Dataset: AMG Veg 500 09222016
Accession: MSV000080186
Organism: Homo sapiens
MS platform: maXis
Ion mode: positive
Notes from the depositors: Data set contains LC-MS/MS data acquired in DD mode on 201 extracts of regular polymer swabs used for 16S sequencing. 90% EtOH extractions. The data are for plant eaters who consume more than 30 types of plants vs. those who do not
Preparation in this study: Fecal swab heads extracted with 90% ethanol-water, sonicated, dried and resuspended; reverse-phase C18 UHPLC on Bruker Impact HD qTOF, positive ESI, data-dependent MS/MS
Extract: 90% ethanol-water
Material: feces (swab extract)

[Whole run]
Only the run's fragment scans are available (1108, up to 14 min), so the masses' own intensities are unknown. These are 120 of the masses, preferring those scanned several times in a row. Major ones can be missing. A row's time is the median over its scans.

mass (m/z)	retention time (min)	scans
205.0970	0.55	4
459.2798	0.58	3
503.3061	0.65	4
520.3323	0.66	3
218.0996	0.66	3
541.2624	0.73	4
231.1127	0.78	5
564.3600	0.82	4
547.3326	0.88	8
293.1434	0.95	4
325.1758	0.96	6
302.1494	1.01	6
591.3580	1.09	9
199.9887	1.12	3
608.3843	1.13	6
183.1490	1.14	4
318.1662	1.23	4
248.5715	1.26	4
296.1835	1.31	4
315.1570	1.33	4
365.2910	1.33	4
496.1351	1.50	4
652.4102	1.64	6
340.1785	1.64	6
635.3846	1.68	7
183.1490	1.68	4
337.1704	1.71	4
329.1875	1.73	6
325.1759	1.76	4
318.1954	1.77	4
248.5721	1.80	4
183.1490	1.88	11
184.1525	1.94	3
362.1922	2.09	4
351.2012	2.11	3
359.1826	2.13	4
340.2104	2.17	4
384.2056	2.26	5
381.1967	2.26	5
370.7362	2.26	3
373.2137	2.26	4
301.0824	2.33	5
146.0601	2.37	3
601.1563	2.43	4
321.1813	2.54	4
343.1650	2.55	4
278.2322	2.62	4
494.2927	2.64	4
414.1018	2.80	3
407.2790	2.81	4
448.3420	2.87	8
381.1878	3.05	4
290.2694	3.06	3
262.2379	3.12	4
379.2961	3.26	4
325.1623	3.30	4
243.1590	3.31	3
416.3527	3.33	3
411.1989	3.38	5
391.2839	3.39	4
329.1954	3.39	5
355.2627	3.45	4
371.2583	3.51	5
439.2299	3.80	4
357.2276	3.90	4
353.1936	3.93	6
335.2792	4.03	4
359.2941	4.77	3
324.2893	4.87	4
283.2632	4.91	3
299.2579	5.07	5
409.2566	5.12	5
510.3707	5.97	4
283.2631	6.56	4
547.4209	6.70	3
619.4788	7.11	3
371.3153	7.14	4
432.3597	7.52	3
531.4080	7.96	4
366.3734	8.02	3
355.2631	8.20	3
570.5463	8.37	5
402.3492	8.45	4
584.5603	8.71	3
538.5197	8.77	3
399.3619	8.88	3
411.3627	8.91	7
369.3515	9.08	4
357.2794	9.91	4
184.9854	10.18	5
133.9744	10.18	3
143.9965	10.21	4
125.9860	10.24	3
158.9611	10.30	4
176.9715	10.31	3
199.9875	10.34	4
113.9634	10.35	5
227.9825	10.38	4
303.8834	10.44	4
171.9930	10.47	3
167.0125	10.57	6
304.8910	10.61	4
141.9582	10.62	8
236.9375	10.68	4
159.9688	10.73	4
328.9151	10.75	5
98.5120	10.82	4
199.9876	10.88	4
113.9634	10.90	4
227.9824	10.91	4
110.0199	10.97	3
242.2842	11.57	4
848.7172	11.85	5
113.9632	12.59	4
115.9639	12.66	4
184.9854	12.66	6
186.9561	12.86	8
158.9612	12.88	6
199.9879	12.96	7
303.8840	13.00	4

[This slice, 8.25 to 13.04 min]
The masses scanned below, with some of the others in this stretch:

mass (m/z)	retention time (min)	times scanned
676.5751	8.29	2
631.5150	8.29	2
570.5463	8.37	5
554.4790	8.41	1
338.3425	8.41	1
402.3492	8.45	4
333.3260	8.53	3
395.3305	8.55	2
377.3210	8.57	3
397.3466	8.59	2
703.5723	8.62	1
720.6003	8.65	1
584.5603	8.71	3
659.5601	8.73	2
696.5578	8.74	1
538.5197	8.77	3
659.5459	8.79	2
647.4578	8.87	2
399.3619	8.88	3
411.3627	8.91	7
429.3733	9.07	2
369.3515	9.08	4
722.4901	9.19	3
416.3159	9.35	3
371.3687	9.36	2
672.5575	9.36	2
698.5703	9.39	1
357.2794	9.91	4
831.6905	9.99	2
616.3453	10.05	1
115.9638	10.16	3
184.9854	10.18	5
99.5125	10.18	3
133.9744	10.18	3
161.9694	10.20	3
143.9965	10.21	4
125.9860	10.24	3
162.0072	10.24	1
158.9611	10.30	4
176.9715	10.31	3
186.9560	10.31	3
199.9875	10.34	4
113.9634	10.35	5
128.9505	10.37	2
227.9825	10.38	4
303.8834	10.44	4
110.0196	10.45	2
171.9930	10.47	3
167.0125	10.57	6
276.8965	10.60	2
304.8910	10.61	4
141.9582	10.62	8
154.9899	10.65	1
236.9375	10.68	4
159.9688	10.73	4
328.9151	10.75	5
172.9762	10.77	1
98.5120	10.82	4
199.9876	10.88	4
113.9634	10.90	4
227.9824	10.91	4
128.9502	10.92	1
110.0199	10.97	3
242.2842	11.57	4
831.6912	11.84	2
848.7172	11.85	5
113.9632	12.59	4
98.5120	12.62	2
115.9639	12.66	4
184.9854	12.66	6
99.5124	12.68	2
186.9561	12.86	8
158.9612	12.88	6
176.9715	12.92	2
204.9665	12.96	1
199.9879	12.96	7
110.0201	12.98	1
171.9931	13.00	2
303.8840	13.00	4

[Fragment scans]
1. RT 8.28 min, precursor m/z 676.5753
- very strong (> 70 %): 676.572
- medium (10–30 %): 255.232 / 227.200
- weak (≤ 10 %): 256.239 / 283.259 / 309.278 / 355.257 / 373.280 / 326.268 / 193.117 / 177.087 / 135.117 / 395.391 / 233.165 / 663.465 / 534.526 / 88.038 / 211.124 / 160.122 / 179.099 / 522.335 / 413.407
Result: Small ions: 135.117 C10H15+.

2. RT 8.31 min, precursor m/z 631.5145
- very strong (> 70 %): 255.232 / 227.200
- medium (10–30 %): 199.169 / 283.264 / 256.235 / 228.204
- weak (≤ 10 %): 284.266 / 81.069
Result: Ranked ion formulas (unconfirmed): C37H67N4O4+, score 0.09.

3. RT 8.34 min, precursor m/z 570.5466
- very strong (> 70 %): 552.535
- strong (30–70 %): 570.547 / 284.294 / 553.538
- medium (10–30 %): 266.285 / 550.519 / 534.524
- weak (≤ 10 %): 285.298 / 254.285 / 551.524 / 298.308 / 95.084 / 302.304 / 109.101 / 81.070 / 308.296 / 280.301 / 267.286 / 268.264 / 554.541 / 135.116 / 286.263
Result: Tentatively the lipid Cer 35:0;O3 (C35H71NO4, [M+H]+). Confidence 0.51.
Peaks: 570.547 = C35H72NO4+ (precursor) | 552.535 = C35H70NO3+ loss of H2O | 534.524 = C35H68NO2+ loss of 2 H2O | 302.304 = C18H40NO2+ | 284.294 = C18H38NO+ | 266.285 = C18H36N+ | 109.101 = C8H13+ | 95.084 = C7H11+ | 81.070 = C6H9+

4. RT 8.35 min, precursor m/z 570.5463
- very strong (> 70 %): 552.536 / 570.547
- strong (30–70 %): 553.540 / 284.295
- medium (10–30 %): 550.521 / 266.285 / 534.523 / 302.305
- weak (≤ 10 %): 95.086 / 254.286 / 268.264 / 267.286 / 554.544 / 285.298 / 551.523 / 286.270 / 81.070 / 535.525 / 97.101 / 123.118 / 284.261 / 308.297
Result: Tentatively the lipid Cer 35:0;O3 (C35H71NO4, [M+H]+). Confidence 0.51.
Peaks: 570.547 = C35H72NO4+ (precursor) | 552.536 = C35H70NO3+ loss of H2O | 534.523 = C35H68NO2+ loss of 2 H2O | 302.305 = C18H40NO2+ | 284.295 = C18H38NO+ | 268.264 = C17H34NO+ | 97.101 = C7H13+ | 95.086 = C7H11+ | 81.070 = C6H9+

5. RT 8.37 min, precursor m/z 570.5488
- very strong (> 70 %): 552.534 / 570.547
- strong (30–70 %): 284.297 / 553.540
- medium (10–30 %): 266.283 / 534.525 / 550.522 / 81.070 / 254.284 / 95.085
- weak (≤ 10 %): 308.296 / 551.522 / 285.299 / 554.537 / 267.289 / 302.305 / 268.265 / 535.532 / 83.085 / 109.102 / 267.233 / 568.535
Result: Small ions: 95.085 C7H11+, 83.085 C6H11+, 81.070 C6H9+.

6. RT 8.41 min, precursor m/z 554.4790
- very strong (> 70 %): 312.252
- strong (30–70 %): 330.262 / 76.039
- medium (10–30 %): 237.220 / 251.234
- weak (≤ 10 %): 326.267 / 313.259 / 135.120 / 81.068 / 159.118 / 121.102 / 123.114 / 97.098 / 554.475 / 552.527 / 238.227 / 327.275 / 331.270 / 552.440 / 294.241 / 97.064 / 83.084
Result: Ion C33H64NO5+, likely [M+H]+ of C33H63NO5; structure open. Confidence 0.95. Class: Carboxylic acids and derivatives.
Peaks: 554.475 = C33H64NO5+ (precursor) | 330.262 = C18H36NO4+ | 326.267 = C19H36NO3+ | 312.252 = C18H34NO3+ | 294.241 = C18H32NO2+ | 237.220 = C16H29O+ | 121.102 = C9H13+ | 97.064 = C6H9O+ | 83.084 = C6H11+ | 76.039 = C2H6NO2+
Ranked candidates for C33H63NO5 [M+H]+: Topostin B-553, CCCCCCCCCCCCCC(CC(=O)NCC(=O)O)OC(=O)CCCCCCCCCCCC(C)C, p=17% | CC(C)CCCCCCCCCCCC(=O)OC(CCCCCCCCCCC(C)C)CC(=O)NCC(=O)O, p=14% | something else, p=69%

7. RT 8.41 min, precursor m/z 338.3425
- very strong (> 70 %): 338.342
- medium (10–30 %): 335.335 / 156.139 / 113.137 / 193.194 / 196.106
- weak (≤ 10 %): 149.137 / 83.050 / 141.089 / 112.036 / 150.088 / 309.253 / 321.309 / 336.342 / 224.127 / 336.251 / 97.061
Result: Best ion formula, uncertain: C22H44NO+. This scan alone may not settle the call.

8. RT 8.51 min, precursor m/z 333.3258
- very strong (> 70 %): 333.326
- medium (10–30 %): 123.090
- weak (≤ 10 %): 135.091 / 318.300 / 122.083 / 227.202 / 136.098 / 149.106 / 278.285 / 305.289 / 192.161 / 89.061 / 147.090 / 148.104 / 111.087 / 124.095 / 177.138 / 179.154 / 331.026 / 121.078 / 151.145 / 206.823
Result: Best ion formula, uncertain: C22H41N2+. This scan alone may not settle the call.

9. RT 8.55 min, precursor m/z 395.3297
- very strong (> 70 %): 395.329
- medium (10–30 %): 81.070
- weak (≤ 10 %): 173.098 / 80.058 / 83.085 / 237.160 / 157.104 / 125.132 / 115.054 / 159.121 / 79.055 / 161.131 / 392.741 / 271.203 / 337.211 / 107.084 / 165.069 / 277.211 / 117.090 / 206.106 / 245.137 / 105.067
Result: Best ion formula, uncertain: C28H43O+. Another ion of the same compound would help confirm this.

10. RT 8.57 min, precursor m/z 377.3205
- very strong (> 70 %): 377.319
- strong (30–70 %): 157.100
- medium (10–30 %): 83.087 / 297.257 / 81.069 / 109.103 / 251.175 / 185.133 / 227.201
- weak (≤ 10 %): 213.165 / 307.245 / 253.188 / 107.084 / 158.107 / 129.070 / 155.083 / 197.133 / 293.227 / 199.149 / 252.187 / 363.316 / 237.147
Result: The ion is C28H41+. This scan alone may not settle the call.

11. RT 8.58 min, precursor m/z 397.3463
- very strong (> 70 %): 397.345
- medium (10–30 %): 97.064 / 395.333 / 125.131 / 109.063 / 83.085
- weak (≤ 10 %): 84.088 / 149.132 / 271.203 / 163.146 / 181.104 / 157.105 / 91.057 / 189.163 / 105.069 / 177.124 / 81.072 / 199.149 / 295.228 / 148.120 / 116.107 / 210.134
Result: Best ion formula, uncertain: C28H45O+. Confidence 0.57. Class: Steroids and steroid derivatives.
Peaks: 397.345 = C28H45O+ (precursor) | 199.149 = C15H19+ | 189.163 = C14H21+ | 149.132 = C11H17+ | 125.131 = C9H17+ | 105.069 = C8H9+ | 97.064 = C6H9O+ | 83.085 = C6H11+
Ranked candidates for C28H44O [M+H]+: CC(C)C(C)C=CC(C)C1CCC2C3CCC4=CC(=O)CCC4(C)C3CCC12C, p=15% | Ergosterol, CC(C)C(C)C=CC(C)C1CCC2C3=CC=C4CC(O)CCC4(C)C3CCC21C, p=7% | C=CC(C)CCCC(C)C1CCC2C3CCC4=CC(=O)CCC4(C)C3CCC12C, p=6% | C=C(C)C(C)CCC(C)C1CCC2C3CCC4=CC(=O)CCC4(C)C3CCC12C, p=6% | something else, p=66%

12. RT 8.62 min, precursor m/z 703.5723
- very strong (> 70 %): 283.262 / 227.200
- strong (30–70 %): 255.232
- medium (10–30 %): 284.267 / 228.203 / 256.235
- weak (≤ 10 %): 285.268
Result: Likely CCCCCCCCCCCCCCCC(=O)OCCOCCOCCOCCOCCOCCOC(=O)CCCCCCCCCCC or a close isomer (C40H78O9, [M+H]+). Confidence 0.72.
Peaks: 283.262 = C18H35O2+ | 255.232 = C16H31O2+ | 227.200 = C14H27O2+

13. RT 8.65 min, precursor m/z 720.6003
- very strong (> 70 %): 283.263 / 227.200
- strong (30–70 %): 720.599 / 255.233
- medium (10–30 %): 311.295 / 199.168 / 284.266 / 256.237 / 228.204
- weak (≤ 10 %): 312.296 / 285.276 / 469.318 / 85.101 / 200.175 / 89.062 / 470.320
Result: Elutes with scan 12, and together they fit one molecule, C40H78O9, as [M+H]+ there and [M+NH4]+ here. Likely CCCCCCCCCCCCCCCC(=O)OCCOCCOCCOCCOCCOCCOC(=O)CCCCCCCCCCC or a close isomer (C40H78O9, [M+NH4]+). Confidence 0.76.
Peaks: 720.599 = C40H82NO9+ (precursor) | 311.295 = C20H39O2+ | 283.263 = C18H35O2+ | 227.200 = C14H27O2+ | 199.168 = C12H23O2+

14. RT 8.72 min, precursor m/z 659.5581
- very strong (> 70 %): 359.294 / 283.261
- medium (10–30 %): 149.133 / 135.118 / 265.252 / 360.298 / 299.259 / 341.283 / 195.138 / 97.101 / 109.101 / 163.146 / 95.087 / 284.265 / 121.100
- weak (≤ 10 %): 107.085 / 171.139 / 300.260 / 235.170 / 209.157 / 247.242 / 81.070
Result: Ion C42H75O5+, likely [M+H]+ of C42H74O5; structure open. Confidence 0.86. Class: Steroids and steroid derivatives.
Peaks: 359.294 = C24H39O2+ | 341.283 = C24H37O+ | 265.252 = C18H33O+ | 247.242 = C18H31+ | 235.170 = C15H23O2+ | 195.138 = C12H19O2+ | 149.133 = C11H17+ | 121.100 = C9H13+ | 109.101 = C8H13+ | 107.085 = C8H11+ | 97.101 = C7H13+ | 81.070 = C6H9+

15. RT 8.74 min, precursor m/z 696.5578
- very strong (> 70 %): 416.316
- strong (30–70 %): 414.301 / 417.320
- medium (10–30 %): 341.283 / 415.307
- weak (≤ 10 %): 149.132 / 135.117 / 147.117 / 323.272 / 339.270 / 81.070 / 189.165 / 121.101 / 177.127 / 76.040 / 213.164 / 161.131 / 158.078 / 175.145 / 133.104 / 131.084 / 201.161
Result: Likely CCCCCC=CCC=CCCCCCCCC(=O)OC1CCC2(C)C(CCC3C2CCC2(C)C(C(C)CCC(=O)NCC(=O)O)CCC32)C1 or a close isomer (C44H73NO5, [M+H]+). Confidence 0.72. Class: Steroids and steroid derivatives.
Peaks: 416.316 = C26H42NO3+ | 414.301 = C26H40NO3+ | 341.283 = C24H37O+ | 323.272 = C24H35+ | 213.164 = C16H21+ | 177.127 = C12H17O+ | 149.132 = C11H17+ | 147.117 = C11H15+ | 135.117 = C10H15+ | 131.084 = C10H11+ | 121.101 = C9H13+ | 81.070 = C6H9+ | 76.040 = C2H6NO2+

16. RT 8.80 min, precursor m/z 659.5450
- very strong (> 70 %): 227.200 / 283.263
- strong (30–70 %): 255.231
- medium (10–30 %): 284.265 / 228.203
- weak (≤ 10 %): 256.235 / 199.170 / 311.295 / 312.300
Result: Best ion formula, uncertain: C38H75O8+. Another ion of the same compound would help confirm this. Confidence 0.69.
Peaks: 311.295 = C20H39O2+ | 283.263 = C18H35O2+ | 255.231 = C16H31O2+ | 227.200 = C14H27O2+ | 199.170 = C12H23O2+

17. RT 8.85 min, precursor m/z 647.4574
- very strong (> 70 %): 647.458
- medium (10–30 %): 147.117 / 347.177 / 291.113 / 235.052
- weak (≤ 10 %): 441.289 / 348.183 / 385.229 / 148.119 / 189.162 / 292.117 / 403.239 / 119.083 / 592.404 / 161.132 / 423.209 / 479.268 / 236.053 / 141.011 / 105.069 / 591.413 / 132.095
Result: Tentatively Irgafos 168, CC(C)(C)c1ccc(OP(Oc2ccc(C(C)(C)C)cc2C(C)(C)C)Oc2ccc(C(C)(C)C)cc2C(C)(C)C)c(C(C)(C)C)c1 (C42H63O3P, [M+H]+). Confidence 0.59. Class: Benzene and substituted derivatives.
Peaks: 647.458 = C42H64O3P+ (precursor) | 423.209 = C26H32O3P+ | 403.239 = C24H36O3P+ | 347.177 = C20H28O3P+ | 291.113 = C16H20O3P+ | 235.052 = C12H12O3P+ | 161.132 = C12H17+ | 147.117 = C11H15+ | 105.069 = C8H9+
Ranked candidates for C42H63O3P [M+H]+: Irgafos 168, CC(C)(C)c1ccc(OP(Oc2ccc(C(C)(C)C)cc2C(C)(C)C)Oc2ccc(C(C)(C)C)cc2C(C)(C)C)c(C(C)(C)C)c1, p=59% | tris(3,5-ditert-butylphenyl) phosphite, CC(C)(C)c1cc(OP(Oc2cc(C(C)(C)C)cc(C(C)(C)C)c2)Oc2cc(C(C)(C)C)cc(C(C)(C)C)c2)cc(C(C)(C)C)c1, p=4% | something else, p=37%

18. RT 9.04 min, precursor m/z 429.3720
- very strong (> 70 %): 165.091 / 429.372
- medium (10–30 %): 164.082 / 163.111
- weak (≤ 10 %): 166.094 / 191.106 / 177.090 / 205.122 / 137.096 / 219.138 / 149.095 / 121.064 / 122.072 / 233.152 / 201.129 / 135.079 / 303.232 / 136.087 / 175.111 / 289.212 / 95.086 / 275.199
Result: Ion C29H49O2+, likely [M+H]+ of C29H48O2; structure open. Confidence 0.73.
Peaks: 429.372 = C29H49O2+ (precursor) | 219.138 = C14H19O2+ | 205.122 = C13H17O2+ | 191.106 = C12H15O2+ | 177.090 = C11H13O2+ | 165.091 = C10H13O2+ | 164.082 = C10H12O2+• | 163.111 = C11H15O+ | 137.096 = C9H13O+

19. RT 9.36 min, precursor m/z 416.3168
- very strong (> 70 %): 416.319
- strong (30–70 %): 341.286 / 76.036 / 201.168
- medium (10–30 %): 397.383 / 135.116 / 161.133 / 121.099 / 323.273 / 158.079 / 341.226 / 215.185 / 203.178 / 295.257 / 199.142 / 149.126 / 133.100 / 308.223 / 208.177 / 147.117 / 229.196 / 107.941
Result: Small ions: 133.100 C10H13+.

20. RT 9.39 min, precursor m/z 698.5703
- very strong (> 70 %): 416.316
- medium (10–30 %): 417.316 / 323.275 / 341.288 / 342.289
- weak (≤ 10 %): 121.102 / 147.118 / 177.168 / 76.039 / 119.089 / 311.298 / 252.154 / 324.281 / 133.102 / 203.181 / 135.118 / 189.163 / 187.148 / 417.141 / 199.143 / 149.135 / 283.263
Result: Ion C44H76NO5+, likely [M+H]+ of C44H75NO5; structure open. Confidence 0.81. Class: Steroids and steroid derivatives. This scan alone may not settle the call.
Peaks: 416.316 = C26H42NO3+ | 189.163 = C14H21+ | 76.039 = C2H6NO2+
Ranked candidates for C44H75NO5 [M+H]+: CCCCCCCCC=CCCCCCCCC(=O)OC1CCC2(C)C(CCC3C2CCC2(C)C(C(C)CCC(=O)NCC(=O)O)CCC32)C1, p=40% | something else, p=60%

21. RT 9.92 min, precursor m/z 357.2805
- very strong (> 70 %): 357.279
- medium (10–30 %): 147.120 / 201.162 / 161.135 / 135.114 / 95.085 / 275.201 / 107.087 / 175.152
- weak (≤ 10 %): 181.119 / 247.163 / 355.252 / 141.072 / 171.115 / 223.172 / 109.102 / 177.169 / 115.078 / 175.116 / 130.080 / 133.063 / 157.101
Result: Small ions: 157.101 C12H13+, 95.085 C7H11+.

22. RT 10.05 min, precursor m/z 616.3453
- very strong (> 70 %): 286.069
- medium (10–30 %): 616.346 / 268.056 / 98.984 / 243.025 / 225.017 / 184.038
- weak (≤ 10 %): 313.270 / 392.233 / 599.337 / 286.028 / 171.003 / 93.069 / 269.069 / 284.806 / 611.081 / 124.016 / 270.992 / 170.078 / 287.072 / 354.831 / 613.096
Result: Ion C27H55NO12P+, likely [M+H]+ of C27H54NO12P; structure open. Confidence 0.75.
Peaks: 616.346 = C27H55NO12P+ (precursor) | 286.069 = C8H17NO8P+ | 268.056 = C12H12O7+• | 98.984 = H4O4P+

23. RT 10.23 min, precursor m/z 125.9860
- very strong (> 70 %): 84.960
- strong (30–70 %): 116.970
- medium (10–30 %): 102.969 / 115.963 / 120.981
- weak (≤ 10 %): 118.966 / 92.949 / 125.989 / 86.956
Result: Reads as inorganic or metal-containing ion. Confidence 0.80.

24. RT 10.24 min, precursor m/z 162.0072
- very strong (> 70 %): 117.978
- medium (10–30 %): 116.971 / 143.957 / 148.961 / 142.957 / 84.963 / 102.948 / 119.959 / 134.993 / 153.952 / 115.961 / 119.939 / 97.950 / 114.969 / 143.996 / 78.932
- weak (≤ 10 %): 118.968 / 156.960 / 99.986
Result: Reads as inorganic or metal-containing ion. Confidence 0.65.

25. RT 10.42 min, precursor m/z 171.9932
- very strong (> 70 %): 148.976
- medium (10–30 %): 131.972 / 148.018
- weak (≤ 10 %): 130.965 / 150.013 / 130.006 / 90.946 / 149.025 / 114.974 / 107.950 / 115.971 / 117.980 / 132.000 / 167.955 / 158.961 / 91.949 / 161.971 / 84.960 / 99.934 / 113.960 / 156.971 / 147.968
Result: Reads as inorganic or metal-containing ion. Confidence 0.65.

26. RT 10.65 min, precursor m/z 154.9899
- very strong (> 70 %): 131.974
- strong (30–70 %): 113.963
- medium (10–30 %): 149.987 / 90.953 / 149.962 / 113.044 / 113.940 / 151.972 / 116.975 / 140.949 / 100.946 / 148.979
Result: Reads as inorganic or metal-containing ion. Confidence 0.80.

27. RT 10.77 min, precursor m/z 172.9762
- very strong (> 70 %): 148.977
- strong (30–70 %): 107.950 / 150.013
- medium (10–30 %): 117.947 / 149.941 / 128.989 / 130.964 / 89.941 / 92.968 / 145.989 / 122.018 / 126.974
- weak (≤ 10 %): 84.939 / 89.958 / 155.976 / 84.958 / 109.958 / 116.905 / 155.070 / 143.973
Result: Reads as inorganic or metal-containing ion. Confidence 0.65.

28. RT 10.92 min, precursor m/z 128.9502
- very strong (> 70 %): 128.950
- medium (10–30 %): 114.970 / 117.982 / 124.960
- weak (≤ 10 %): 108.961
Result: Ion C2H3Cl2O2+, likely [M+H]+ of C2H2Cl2O2; structure open.

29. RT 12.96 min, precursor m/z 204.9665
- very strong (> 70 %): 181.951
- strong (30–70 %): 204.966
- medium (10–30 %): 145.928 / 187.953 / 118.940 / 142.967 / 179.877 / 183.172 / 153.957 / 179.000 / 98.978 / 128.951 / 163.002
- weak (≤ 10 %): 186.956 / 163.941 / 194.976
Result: Reads as inorganic or metal-containing ion. Confidence 0.65.

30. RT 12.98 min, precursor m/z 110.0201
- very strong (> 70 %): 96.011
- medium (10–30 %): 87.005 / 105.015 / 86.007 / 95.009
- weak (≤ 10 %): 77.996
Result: Reads as inorganic or metal-containing ion. This scan alone may not settle the call. Confidence 0.90.

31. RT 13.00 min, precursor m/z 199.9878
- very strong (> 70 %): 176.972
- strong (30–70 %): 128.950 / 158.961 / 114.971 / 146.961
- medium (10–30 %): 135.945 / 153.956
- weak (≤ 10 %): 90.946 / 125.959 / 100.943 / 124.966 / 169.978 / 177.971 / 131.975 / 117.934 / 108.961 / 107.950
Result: Reads as inorganic or metal-containing ion. Confidence 0.80.

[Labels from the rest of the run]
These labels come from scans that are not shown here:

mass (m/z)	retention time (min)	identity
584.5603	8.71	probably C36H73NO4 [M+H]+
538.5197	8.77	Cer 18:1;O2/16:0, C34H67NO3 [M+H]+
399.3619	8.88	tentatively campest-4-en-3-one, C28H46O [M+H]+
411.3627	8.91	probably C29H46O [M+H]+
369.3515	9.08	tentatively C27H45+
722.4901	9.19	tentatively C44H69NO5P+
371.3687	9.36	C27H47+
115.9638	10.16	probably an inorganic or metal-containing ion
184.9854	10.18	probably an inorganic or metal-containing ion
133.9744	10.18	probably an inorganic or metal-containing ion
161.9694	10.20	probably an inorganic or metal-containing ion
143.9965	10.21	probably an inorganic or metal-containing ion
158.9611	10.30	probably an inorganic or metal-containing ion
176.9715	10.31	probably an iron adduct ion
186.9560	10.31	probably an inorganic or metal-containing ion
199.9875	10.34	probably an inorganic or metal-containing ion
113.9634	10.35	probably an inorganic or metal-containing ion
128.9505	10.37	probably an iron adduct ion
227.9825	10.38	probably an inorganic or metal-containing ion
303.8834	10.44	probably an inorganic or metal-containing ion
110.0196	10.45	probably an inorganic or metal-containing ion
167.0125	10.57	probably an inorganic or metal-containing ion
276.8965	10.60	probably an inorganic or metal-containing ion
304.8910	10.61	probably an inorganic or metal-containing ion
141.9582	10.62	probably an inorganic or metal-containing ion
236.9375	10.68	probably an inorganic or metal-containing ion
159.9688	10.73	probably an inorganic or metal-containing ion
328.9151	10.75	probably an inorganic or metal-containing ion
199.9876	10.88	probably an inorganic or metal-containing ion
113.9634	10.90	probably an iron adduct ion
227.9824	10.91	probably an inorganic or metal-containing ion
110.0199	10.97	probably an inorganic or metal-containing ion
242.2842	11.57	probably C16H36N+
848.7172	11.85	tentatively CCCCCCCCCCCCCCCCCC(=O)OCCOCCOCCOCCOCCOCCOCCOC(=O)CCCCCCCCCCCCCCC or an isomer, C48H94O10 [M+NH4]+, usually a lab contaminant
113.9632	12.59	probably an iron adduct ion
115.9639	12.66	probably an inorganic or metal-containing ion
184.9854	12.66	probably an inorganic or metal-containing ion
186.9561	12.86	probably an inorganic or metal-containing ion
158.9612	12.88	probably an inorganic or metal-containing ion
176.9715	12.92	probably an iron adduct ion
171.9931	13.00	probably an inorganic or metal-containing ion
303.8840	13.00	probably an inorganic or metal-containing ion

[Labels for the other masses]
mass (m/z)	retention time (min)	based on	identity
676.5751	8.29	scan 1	no label
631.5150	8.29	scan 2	no label
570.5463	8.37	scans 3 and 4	tentatively Cer 35:0;O3, C35H71NO4 [M+H]+
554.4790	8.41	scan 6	probably C33H63NO5 [M+H]+
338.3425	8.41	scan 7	tentatively C22H44NO+
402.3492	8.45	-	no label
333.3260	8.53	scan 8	tentatively C22H41N2+
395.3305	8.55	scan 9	tentatively C28H43O+
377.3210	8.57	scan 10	probably C28H41+
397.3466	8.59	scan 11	tentatively C28H45O+
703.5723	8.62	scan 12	likely CCCCCCCCCCCCCCCC(=O)OCCOCCOCCOCCOCCOCCOC(=O)CCCCCCCCCCC or an isomer, C40H78O9 [M+H]+, usually a lab contaminant
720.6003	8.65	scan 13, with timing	probably [M+NH4]+ of the molecule that gives 703.5723 (C40H78O9), usually a lab contaminant
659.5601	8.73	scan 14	probably C42H74O5 [M+H]+
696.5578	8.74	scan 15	likely CCCCCC=CCC=CCCCCCCCC(=O)OC1CCC2(C)C(CCC3C2CCC2(C)C(C(C)CCC(=O)NCC(=O)O)CCC32)C1 or an isomer, C44H73NO5 [M+H]+
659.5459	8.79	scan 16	tentatively C38H75O8+
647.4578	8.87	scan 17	tentatively Irgafos 168, C42H63O3P [M+H]+, usually a lab contaminant
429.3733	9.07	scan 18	probably C29H48O2 [M+H]+
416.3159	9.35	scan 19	no label
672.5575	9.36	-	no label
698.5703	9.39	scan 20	probably C44H75NO5 [M+H]+
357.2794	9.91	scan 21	no label
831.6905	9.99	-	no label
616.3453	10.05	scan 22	probably C27H54NO12P [M+H]+
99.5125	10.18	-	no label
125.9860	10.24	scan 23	probably an inorganic or metal-containing ion
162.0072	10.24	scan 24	probably an inorganic or metal-containing ion
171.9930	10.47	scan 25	probably an inorganic or metal-containing ion
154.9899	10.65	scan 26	probably an inorganic or metal-containing ion
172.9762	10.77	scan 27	probably an inorganic or metal-containing ion
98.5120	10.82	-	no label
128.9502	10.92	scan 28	probably C2H2Cl2O2 [M+H]+
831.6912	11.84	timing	probably [M+H]+ of the molecule that gives 848.7172 (C48H94O10), usually a lab contaminant
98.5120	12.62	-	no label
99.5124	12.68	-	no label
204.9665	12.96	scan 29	probably an inorganic or metal-containing ion
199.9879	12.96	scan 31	probably an inorganic or metal-containing ion
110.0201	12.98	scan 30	probably an inorganic or metal-containing ion

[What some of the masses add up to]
- At 8.62 min, 2 masses probably come from one molecule, likely CCCCCCCCCCCCCCCC(=O)OCCOCCOCCOCCOCCOCCOC(=O)CCCCCCCCCCC or an isomer (C40H78O9), usually a lab contaminant: 703.5723 [M+H]+ and 720.6003 [M+NH4]+.
- At 11.85 min, 2 masses probably come from one molecule, tentatively CCCCCCCCCCCCCCCCCC(=O)OCCOCCOCCOCCOCCOCCOCCOC(=O)CCCCCCCCCCCCCCC or an isomer (C48H94O10), usually a lab contaminant: 848.7172 [M+NH4]+ and 831.6912 [M+H]+.